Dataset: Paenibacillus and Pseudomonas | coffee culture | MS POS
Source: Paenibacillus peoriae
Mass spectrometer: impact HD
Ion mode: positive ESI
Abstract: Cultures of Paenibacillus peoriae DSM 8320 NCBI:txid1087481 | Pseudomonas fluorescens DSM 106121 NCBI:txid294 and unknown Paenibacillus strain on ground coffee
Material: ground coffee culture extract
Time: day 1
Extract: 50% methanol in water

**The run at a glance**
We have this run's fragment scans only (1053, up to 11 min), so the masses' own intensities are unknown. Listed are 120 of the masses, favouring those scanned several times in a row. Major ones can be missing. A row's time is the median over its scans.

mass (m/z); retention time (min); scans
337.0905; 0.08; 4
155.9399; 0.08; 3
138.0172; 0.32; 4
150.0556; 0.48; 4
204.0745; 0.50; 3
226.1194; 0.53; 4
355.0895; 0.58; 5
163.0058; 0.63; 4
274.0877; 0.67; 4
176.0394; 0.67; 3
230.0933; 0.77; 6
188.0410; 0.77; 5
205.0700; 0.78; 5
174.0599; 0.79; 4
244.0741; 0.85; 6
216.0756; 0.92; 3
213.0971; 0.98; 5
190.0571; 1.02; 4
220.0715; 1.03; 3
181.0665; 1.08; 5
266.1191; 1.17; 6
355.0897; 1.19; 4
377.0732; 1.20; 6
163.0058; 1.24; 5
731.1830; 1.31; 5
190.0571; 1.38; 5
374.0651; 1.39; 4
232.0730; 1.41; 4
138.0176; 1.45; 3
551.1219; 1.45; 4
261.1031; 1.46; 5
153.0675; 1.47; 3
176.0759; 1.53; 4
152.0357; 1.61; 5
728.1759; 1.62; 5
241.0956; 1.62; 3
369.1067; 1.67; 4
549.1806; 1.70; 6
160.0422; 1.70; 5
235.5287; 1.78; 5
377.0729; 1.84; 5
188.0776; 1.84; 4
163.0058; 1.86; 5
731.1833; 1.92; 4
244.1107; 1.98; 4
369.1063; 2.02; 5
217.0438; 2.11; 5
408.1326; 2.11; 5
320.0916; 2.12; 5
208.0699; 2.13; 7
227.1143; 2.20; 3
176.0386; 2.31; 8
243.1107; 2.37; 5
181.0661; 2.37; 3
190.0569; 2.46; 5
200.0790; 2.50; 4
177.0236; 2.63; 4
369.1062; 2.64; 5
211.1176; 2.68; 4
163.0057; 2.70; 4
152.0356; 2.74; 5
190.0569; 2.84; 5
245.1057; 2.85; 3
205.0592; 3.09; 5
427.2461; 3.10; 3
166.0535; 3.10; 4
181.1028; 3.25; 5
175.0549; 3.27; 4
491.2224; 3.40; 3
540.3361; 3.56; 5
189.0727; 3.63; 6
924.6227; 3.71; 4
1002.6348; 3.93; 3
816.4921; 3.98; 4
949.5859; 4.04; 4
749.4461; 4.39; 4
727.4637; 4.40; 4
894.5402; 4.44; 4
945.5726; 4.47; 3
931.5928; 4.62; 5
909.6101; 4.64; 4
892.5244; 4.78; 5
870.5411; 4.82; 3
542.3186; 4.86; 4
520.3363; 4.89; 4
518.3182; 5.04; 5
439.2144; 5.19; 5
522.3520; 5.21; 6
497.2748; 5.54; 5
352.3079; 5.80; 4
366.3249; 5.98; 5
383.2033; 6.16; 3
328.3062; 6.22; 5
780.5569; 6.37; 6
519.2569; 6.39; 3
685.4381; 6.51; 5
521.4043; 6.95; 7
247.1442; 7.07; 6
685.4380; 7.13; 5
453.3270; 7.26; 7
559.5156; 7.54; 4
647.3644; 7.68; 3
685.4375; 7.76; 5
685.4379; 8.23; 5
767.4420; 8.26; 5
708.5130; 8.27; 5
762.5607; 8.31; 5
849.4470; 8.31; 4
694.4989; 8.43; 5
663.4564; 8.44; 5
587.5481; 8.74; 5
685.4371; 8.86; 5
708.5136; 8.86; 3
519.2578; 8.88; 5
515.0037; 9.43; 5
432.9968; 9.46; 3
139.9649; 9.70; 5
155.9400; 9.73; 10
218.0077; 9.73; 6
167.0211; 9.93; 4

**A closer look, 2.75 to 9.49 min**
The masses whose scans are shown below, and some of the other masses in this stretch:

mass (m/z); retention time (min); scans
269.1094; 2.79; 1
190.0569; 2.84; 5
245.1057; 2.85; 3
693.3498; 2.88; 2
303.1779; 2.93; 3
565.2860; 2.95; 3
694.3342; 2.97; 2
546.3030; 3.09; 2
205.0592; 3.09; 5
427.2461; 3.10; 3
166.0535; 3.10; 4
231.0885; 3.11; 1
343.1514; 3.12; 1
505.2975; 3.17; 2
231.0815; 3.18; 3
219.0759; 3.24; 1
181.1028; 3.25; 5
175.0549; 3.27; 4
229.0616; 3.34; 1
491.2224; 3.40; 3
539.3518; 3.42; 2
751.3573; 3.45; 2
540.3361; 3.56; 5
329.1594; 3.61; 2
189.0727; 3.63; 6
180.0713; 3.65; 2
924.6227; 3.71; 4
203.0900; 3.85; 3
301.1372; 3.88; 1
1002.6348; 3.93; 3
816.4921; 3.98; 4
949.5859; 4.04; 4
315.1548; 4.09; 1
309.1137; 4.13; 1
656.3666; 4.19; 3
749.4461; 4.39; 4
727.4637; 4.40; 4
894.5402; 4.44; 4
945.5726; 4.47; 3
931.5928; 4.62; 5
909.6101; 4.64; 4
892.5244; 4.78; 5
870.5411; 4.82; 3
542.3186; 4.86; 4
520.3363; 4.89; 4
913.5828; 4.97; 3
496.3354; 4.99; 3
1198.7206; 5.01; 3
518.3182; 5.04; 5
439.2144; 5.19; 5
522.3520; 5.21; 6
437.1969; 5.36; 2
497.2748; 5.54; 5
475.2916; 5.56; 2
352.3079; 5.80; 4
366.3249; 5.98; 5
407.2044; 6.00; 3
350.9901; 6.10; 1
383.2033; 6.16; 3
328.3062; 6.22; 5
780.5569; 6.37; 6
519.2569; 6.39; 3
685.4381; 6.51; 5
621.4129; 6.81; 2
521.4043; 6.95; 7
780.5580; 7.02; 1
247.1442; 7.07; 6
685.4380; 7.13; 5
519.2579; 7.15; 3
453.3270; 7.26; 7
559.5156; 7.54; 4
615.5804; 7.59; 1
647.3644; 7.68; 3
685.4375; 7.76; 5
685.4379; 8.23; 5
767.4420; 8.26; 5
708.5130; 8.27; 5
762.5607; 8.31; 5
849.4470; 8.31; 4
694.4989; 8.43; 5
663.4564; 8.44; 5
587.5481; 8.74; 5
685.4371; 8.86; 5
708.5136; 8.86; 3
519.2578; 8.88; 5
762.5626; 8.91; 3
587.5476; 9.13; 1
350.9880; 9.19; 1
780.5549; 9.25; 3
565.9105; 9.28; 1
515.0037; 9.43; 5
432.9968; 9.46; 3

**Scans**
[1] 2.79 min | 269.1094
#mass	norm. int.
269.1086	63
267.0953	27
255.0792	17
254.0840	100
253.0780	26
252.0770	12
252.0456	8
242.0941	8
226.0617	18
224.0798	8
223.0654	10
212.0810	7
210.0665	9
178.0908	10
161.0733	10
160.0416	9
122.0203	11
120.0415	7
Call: Best ion formula, uncertain: C16H14FN2O+. Confidence 0.57.
Peak assignments: 178.0908 C10H11FN2+• | 223.0654 C14H8FN2+ loss of C2H6O | 253.0780 C15H10FN2O+ loss of CH4 | 254.0840 C15H11FN2O+• | 269.1086 C16H14FN2O+ (precursor)

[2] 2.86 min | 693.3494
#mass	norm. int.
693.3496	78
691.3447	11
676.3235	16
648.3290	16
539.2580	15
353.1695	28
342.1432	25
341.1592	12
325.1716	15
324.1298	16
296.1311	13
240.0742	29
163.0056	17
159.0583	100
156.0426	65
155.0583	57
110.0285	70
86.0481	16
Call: Neutral losses: NH3 to 676.3235, CH3NO to 648.3290. No confident formula. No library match.

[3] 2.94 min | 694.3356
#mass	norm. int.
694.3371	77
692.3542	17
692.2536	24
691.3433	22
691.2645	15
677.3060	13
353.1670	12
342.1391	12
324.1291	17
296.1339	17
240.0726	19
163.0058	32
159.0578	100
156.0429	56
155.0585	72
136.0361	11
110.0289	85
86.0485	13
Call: Neutral losses: NH3 to 677.3060. No confident formula. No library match.

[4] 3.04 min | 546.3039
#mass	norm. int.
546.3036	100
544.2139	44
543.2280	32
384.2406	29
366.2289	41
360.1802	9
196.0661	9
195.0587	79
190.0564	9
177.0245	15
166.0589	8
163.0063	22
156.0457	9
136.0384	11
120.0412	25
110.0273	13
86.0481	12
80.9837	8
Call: No confident formula. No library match.

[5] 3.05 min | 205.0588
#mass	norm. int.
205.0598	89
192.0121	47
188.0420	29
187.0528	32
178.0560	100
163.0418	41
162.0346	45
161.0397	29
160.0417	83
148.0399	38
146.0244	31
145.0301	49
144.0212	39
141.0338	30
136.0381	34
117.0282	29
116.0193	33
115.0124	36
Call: No confident formula. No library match.

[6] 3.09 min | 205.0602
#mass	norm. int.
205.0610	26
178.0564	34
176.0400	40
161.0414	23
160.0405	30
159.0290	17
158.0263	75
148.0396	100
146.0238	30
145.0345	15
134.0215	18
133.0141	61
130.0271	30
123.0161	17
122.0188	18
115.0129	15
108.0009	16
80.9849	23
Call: Best ion formula, uncertain: C10H9N2O3+. The call may need more than this one scan. Some main peaks are unassigned, so the spectrum may be mixed.

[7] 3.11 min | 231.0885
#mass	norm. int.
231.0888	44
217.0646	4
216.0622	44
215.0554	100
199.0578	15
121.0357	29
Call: Candidate ion formulas, none certain: C10H15O6+ 0.12. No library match.

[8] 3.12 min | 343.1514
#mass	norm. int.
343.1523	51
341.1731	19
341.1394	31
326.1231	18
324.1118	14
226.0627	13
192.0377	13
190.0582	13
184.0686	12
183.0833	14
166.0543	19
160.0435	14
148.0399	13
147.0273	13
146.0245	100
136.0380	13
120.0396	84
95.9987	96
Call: Neutral losses: NH3 to 326.1231. No confident formula. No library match.

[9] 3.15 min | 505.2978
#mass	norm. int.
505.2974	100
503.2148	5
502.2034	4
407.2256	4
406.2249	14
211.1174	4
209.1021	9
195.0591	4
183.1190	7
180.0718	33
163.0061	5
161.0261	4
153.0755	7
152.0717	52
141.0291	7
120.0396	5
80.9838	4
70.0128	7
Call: By mass alone: 152.0717 C8H10NO2+, 141.0291 C5H5N2O3+. No confident formula. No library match.

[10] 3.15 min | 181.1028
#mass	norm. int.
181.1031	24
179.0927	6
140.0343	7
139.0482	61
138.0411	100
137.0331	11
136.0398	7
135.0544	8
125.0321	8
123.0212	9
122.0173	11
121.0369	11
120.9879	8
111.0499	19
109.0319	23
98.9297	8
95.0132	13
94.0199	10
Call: No confident formula. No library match.

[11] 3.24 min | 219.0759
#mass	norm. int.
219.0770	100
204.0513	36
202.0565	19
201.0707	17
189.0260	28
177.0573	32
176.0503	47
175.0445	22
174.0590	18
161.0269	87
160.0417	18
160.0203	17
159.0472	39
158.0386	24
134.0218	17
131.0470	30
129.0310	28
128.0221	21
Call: No confident formula. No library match.

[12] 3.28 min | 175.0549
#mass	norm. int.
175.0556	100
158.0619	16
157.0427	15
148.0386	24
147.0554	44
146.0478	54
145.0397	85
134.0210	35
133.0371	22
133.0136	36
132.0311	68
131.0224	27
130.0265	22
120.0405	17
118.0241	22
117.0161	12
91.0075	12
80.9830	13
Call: Neutral losses: H2O to 157.0427. No confident formula. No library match.

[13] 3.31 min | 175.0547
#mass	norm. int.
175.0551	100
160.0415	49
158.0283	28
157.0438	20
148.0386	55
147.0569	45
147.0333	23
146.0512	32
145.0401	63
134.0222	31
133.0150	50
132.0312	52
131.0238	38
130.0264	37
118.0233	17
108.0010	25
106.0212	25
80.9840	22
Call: Neutral losses: NH3 to 158.0283, H2O to 157.0438. No confident formula. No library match.

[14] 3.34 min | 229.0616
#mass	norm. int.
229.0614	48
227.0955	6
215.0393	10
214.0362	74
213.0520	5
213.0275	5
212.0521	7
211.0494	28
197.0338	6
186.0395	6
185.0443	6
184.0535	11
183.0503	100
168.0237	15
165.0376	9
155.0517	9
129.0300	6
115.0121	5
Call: C12H9N2O3+; most likely C12H8N2O3 as [M+H]+. No structure assigned.

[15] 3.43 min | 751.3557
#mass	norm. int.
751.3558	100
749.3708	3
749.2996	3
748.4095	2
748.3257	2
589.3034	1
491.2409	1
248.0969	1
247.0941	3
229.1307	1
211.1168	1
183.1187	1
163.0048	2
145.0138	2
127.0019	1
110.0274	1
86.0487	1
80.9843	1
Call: Neutral losses: C6H10O5 to 589.3034. By mass alone: 145.0138 C5H5O5+. No confident formula. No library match.

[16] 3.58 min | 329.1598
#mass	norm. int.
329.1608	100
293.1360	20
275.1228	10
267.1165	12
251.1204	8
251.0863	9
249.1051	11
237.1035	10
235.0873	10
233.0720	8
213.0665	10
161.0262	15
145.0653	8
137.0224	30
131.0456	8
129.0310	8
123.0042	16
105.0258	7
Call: Neutral losses: 2 H2O to 293.1360. No confident formula. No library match.

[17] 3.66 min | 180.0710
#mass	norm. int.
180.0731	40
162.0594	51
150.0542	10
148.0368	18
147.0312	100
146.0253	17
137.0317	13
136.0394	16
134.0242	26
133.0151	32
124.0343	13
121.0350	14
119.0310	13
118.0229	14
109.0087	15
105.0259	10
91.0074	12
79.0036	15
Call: Neutral losses: H2O to 162.0594. No confident formula. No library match.

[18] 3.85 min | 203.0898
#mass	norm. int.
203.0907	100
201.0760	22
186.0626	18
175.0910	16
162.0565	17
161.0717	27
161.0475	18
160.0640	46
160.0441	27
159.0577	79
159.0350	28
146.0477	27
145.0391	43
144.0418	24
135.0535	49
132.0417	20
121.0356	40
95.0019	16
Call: Neutral losses: NH3 to 186.0626. No confident formula. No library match.

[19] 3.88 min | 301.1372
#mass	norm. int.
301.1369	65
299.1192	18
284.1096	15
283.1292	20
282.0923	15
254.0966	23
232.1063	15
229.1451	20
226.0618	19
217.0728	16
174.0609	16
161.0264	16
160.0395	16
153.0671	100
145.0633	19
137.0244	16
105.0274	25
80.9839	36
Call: Neutral losses: NH3 to 284.1096. No confident formula. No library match.

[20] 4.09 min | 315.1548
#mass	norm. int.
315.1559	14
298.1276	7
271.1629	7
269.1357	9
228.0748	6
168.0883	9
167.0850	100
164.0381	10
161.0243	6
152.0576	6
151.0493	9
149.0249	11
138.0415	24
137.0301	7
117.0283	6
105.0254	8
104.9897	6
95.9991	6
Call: Candidate ion formulas, none certain: C14H23N2O6+ 0.54. The first would be C14H22N2O6 as [M+H]+. If C14H23N2O6+: assigned ions: 298.1276 C14H20NO6+, 167.0850 C13H11+, 161.0243 C9H5O3+, 151.0493 C7H7N2O2+. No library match.

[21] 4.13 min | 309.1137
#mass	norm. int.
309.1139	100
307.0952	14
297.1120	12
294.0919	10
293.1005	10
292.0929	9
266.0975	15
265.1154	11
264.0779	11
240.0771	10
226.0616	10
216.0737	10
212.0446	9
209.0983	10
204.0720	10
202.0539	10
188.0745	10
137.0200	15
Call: Best ion formula, uncertain: C19H17O4+.

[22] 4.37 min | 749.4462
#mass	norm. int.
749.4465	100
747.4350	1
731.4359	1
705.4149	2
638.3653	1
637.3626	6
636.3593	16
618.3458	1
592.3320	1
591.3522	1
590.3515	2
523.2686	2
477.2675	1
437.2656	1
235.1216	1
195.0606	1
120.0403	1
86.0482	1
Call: No confident formula. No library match.

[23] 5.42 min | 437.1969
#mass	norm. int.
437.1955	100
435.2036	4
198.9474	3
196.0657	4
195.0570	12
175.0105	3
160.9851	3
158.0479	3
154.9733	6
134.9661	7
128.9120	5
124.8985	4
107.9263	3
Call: Best ion formula, uncertain: C24H30NaO6+. A better scan would help confirm this.

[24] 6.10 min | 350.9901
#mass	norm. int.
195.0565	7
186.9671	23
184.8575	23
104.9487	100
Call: Likely inorganic or metal-containing ion. Confidence 0.80.

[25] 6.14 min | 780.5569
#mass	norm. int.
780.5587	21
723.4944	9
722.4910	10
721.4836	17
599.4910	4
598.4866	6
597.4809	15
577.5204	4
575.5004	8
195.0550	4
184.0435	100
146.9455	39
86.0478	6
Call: Best ion formula, uncertain: C42H80NNaO8P+. Confidence 0.59.
Peak assignments: 146.9455 CHNaO5P+ | 723.4944 C39H73NaO8P+ loss of C3H7N | 780.5587 C42H80NNaO8P+ (precursor)

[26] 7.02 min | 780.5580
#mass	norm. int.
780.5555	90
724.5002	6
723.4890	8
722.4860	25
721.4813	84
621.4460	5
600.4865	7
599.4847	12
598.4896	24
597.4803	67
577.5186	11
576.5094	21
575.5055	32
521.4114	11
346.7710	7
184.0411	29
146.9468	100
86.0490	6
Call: Best ion formula, uncertain: C42H80NNaO8P+. Confidence 0.59. Likely class: Glycerophospholipids.
Peak assignments: 146.9468 C3O5P+ | 575.5055 C37H67O4+ | 598.4896 C33H70NNaO4P+ loss of C9H10O4 | 721.4813 C39H71NaO8P+ loss of C3H9N | 780.5555 C42H80NNaO8P+ (precursor)

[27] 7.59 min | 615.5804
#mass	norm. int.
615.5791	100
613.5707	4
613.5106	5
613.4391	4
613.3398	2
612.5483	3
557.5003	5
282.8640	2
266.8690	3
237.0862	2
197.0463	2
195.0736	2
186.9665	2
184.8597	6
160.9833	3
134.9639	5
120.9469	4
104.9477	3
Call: Likely inorganic or metal-containing ion. A better scan would help confirm this. Confidence 0.78.

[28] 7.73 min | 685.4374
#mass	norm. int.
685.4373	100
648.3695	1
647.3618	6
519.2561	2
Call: Best ion formula, uncertain: C42H63NaO4P+. Another ion of the same compound would help confirm this.

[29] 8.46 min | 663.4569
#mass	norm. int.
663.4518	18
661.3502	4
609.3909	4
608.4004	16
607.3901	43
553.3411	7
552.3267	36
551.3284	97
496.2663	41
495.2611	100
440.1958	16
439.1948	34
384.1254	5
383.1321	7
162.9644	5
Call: Best ion formula, uncertain: C42H64O4P+. Another ion of the same compound would help confirm this.

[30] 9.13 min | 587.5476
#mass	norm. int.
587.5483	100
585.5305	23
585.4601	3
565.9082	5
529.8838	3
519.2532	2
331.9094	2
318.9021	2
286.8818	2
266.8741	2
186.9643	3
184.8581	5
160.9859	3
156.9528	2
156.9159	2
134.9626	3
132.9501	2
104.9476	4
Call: Likely inorganic or metal-containing ion. A better scan would help confirm this. Confidence 0.71.

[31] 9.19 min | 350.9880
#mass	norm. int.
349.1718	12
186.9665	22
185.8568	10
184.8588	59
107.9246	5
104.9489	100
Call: Likely inorganic or metal-containing ion. Confidence 0.80.

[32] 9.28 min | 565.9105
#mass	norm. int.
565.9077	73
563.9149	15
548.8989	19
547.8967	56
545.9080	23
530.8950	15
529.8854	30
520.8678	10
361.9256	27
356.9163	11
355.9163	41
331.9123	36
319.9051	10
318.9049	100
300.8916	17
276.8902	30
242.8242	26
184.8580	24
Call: Likely inorganic or metal-containing ion. Confidence 0.80.

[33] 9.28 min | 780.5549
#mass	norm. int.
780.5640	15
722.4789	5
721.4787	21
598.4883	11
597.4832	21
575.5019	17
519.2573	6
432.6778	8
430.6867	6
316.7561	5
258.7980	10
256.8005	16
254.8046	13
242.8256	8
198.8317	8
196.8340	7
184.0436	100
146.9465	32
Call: Best ion formula, uncertain: C42H80NNaO8P+. Confidence 0.59.
Peak assignments: 146.9465 CHNaO5P+ | 721.4787 C39H71NaO8P+ loss of C3H9N

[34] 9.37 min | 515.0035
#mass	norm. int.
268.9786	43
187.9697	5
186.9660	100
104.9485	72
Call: Likely inorganic or metal-containing ion. Confidence 0.80.

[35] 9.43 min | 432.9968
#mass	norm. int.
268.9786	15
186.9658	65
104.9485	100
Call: Likely inorganic or metal-containing ion. Confidence 0.80.

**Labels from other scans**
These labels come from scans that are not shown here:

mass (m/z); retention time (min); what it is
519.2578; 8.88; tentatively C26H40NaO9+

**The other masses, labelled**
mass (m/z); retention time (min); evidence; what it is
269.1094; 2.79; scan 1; tentatively C16H14FN2O+
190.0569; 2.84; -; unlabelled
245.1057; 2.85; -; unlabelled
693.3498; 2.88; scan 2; unlabelled
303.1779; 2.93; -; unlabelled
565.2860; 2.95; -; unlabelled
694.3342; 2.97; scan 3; unlabelled
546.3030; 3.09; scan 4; unlabelled
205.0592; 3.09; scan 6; tentatively C10H9N2O3+ (the spectrum may be mixed)
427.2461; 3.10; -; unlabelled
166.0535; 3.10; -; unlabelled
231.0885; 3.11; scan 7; unlabelled
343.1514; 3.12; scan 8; unlabelled
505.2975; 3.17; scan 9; unlabelled
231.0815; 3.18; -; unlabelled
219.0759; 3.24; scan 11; unlabelled
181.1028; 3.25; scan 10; unlabelled
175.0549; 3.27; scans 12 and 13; unlabelled
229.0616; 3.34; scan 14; probably C12H8N2O3 [M+H]+
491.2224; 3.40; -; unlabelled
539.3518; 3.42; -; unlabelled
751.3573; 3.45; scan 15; unlabelled
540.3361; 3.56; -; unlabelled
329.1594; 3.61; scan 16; unlabelled
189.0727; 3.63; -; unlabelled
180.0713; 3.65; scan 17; unlabelled
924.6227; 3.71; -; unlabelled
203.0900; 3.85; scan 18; unlabelled
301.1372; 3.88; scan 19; unlabelled
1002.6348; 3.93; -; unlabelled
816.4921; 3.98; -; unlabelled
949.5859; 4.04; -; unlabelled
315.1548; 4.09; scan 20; unlabelled
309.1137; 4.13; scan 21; tentatively C19H17O4+
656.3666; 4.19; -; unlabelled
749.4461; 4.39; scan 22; unlabelled
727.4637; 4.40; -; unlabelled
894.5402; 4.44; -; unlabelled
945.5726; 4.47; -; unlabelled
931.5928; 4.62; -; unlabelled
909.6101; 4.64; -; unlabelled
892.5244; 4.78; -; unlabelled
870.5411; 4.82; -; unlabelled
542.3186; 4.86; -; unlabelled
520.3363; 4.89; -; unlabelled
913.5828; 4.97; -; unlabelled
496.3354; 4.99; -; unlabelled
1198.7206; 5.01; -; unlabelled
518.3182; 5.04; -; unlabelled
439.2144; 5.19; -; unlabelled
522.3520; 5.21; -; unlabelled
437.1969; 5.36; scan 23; tentatively C24H30NaO6+
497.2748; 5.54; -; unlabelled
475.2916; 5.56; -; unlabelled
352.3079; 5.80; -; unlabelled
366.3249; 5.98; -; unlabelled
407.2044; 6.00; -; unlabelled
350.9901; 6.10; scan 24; probably an inorganic or metal-containing ion
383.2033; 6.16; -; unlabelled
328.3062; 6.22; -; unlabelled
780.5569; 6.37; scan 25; tentatively C42H80NNaO8P+
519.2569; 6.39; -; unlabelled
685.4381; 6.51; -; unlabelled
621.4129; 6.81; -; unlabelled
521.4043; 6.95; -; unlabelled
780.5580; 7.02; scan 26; tentatively C42H80NNaO8P+
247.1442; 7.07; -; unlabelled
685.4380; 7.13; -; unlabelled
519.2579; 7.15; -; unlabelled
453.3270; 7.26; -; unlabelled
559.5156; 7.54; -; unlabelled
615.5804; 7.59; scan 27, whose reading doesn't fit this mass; unlabelled
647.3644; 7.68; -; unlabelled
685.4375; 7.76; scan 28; tentatively C42H63NaO4P+
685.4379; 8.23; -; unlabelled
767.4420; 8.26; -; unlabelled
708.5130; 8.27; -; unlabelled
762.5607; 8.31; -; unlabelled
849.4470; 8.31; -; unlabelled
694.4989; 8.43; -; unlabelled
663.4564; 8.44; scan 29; tentatively C42H64O4P+
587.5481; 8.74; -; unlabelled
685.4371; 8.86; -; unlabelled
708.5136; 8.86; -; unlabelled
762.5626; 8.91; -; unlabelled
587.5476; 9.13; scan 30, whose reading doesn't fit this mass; unlabelled
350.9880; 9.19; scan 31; probably an inorganic or metal-containing ion
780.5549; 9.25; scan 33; tentatively C42H80NNaO8P+
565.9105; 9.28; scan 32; probably an inorganic or metal-containing ion
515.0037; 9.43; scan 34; probably an inorganic or metal-containing ion
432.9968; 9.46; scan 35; probably an inorganic or metal-containing ion